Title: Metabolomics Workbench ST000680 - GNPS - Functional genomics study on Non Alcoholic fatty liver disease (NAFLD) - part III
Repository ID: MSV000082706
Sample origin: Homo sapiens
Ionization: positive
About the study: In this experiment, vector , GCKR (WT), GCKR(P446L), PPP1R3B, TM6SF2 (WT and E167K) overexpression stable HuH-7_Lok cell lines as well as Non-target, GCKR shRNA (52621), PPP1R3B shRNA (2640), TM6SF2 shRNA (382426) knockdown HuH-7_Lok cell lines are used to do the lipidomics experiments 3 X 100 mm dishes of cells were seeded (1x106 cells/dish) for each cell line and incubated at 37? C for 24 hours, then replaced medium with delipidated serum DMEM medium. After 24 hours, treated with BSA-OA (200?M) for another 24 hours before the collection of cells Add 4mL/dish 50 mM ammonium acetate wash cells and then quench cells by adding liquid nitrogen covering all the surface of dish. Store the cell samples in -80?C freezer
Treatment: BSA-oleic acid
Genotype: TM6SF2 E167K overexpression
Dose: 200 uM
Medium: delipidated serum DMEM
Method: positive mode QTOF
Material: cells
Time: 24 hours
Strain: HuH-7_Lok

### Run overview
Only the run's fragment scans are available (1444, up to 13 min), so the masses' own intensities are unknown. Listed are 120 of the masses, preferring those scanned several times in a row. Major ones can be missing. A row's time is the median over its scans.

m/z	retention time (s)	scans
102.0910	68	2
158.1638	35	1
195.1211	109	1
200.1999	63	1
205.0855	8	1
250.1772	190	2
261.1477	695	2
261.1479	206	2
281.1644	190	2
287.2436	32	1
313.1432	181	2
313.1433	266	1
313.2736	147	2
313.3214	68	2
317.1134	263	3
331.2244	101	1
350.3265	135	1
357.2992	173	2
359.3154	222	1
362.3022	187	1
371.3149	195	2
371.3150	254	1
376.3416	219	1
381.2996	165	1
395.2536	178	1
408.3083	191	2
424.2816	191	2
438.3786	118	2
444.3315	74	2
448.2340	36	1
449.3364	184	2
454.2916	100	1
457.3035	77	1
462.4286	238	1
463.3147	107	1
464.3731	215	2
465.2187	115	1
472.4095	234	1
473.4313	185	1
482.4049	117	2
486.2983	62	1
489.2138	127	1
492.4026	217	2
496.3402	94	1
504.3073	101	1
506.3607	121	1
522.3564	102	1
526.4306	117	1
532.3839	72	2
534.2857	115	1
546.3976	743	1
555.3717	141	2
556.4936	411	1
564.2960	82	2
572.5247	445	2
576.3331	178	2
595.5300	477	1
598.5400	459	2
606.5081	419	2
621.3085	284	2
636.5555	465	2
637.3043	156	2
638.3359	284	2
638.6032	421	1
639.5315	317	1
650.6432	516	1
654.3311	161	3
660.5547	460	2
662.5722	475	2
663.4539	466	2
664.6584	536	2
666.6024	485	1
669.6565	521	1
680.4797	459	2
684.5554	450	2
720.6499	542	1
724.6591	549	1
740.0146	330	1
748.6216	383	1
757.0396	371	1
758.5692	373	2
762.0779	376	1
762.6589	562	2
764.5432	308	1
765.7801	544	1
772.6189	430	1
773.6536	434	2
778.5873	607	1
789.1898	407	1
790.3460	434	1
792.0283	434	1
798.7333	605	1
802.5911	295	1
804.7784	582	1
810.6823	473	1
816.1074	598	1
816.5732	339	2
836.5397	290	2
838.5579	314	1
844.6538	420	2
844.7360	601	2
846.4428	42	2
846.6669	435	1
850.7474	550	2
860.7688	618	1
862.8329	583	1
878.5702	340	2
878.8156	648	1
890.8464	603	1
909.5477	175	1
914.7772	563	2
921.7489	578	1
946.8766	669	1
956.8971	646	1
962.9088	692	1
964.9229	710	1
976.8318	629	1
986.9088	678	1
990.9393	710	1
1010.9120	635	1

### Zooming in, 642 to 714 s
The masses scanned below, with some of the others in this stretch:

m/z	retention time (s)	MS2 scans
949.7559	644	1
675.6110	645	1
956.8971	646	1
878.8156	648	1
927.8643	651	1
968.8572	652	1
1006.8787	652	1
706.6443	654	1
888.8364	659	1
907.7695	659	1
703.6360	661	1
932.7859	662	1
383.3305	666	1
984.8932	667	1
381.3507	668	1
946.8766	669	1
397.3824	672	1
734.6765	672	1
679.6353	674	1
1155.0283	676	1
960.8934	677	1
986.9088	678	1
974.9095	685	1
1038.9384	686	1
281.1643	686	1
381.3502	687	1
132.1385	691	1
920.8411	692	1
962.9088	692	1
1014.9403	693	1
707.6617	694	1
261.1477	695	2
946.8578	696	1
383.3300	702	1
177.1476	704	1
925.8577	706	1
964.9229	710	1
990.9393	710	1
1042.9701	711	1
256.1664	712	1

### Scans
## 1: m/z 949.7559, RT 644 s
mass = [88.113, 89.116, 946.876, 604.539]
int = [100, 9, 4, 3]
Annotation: Best ion formula, uncertain: C59H106KO6+. Another ion of the same compound would help confirm this.

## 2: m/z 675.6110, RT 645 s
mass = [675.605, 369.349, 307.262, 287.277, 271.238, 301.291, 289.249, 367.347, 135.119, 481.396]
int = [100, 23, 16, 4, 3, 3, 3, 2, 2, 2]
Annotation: A weak lead: CE 20:3, C47H78O2, [M+H]+. This scan alone may not settle the call. (p = 0.65).
Annotated peaks: 307.262: C20H35O2+; 369.349: C27H45+; 675.605: C47H79O2+ (precursor)

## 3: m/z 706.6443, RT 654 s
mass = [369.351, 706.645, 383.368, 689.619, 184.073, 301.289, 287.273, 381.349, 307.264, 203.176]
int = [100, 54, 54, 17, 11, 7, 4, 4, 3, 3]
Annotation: A weak lead: CE 21:3, C48H80O2, [M+NH4]+. (p = 0.94).
Annotated peaks: 287.273: C21H35+; 301.289: C22H37+; 369.351: C27H45+; 383.368: C28H47+; 689.619: C48H81O2+ loss of NH3; 706.645: C48H84NO2+ (precursor)

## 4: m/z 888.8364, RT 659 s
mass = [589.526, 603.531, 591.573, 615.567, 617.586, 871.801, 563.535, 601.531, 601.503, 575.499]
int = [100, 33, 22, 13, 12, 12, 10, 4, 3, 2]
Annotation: Composition C57H110NO5+; not identified further.

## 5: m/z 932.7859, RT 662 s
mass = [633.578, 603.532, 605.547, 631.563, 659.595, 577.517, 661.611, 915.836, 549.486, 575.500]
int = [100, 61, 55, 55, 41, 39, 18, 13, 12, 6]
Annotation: Best ion formula, uncertain: C57H106NO8+.
Annotated peaks: 549.486: C35H65O4+; 575.500: C37H67O4+; 577.517: C37H69O4+; 603.532: C39H71O4+; 605.547: C39H73O4+; 631.563: C41H75O4+; 633.578: C41H77O4+; 659.595: C43H79O4+; 661.611: C43H81O4+

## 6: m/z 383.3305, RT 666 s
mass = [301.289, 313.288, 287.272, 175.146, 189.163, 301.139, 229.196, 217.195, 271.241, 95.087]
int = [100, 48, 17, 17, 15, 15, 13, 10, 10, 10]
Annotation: Tentative formulas, best first: C27H43O+, score 0.73. If C27H43O+: fragment formulas: 313.288 C23H37+, 301.289 C22H37+, 287.272 C21H35+, 271.241 C20H31+, 229.196 C17H25+, 217.195 C16H25+, 189.163 C14H21+. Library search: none.

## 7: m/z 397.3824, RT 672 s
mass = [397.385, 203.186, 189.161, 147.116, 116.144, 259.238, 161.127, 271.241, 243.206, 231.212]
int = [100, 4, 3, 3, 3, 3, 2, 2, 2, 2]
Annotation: Best ion formula, uncertain: C29H49+.

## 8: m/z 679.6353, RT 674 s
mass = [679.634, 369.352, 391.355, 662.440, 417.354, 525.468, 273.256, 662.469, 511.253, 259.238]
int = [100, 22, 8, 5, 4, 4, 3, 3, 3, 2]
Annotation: A weak lead: CE 20:1, C47H82O2, [M+H]+. (p = 0.53).
Annotated peaks: 273.256: C20H33+; 369.352: C27H45+; 391.355: C26H47O2+; 525.468: C36H61O2+; 679.634: C47H83O2+ (precursor)

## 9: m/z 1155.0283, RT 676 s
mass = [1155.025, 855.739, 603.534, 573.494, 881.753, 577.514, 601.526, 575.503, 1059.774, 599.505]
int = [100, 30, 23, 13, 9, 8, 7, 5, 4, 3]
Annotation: Tentatively CCCCCC=CCC=CCCCCCCCC(=O)OCC(COC(=O)CCCCCCCC=CCC=CCCCCC)OC(=O)CCCCCC(CCCCCCCCCCC)OC(=O)CCCCCCCCCCCCCCC or a related isomer (C73H132O8, [M+NH4]+).

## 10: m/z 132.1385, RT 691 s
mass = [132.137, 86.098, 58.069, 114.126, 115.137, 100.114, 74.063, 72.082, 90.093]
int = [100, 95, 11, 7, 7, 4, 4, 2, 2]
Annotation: Best ion formula, uncertain: C7H18NO+. This spectrum alone may not be enough to confirm it.

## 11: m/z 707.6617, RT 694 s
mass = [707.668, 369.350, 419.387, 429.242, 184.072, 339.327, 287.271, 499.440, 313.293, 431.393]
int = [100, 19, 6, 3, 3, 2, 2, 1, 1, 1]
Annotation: Tentative formulas, best first: C44H87N2O4+, score 0.13. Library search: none.

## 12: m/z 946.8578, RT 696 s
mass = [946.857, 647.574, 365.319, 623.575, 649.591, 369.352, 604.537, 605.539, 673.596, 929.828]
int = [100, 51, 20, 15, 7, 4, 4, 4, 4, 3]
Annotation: Best ion formula, uncertain: C63H112NO4+. (p = 0.53).
Annotated peaks: 365.319: C27H41+; 369.352: C27H45+; 623.575: C43H75O2+; 647.574: C45H75O2+; 649.591: C45H77O2+; 929.828: C63H109O4+ loss of NH3; 946.857: C63H112NO4+ (precursor)
Chance of each structure for C63H108O4 [M+NH4]+: CCCCCC=CCC=CCCCCCCCC(=O)OC(CC=CCCCCCCCC(=O)OC1CCC2(C)C(=CCC3C2CCC2(C)C(C(C)CCCC(C)C)CCC32)C1)CCCCCC (in silico), p=15%; none of these, p=85%

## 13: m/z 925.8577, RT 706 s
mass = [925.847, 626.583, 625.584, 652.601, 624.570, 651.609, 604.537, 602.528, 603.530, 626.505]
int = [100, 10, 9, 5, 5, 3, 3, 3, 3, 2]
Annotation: Best ion formula, uncertain: C61H113O5+. (p = 0.76).
Annotated peaks: 602.528: C39H70O4+•; 651.609: C45H79O2+; 925.847: C61H113O5+ (precursor)

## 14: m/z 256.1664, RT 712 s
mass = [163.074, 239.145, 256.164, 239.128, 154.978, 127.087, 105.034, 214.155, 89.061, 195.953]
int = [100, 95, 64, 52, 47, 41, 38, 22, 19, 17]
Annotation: Precursor loses C2H2O to 214.155. No confident formula. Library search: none.

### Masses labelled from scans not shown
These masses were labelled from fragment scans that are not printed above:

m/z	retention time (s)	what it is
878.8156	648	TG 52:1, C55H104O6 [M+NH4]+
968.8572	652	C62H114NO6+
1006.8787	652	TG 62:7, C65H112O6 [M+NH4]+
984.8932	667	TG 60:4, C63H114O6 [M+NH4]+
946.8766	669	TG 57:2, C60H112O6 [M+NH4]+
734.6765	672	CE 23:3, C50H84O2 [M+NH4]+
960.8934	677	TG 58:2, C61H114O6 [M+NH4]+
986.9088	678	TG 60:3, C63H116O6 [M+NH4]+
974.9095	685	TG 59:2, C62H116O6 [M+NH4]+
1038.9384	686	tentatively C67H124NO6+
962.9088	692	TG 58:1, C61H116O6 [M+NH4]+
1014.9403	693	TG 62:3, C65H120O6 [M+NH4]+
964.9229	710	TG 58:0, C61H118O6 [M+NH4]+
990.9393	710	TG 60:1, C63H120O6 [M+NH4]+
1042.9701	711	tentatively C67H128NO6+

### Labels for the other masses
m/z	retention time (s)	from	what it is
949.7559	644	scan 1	tentatively C59H106KO6+
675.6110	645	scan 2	tentatively CE 20:3, C47H78O2 [M+H]+
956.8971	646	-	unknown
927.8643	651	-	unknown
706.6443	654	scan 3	tentatively CE 21:3, C48H80O2 [M+NH4]+
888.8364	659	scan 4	probably C57H110NO5+
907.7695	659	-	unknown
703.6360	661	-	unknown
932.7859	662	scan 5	tentatively C57H106NO8+
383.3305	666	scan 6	unknown
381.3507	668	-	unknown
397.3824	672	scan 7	tentatively C29H49+
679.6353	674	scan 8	tentatively CE 20:1, C47H82O2 [M+H]+
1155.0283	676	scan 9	tentatively CCCCCC=CCC=CCCCCCCCC(=O)OCC(COC(=O)CCCCCCCC=CCC=CCCCCC)OC(=O)CCCCCC(CCCCCCCCCCC)OC(=O)CCCCCCCCCCCCCCC or an isomer, C73H132O8 [M+NH4]+
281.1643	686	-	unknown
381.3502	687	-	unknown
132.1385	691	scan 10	tentatively C7H18NO+
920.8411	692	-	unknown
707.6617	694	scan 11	unknown
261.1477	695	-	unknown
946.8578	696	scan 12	tentatively C63H112NO4+
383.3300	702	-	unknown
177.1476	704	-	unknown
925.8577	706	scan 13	tentatively C61H113O5+
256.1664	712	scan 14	unknown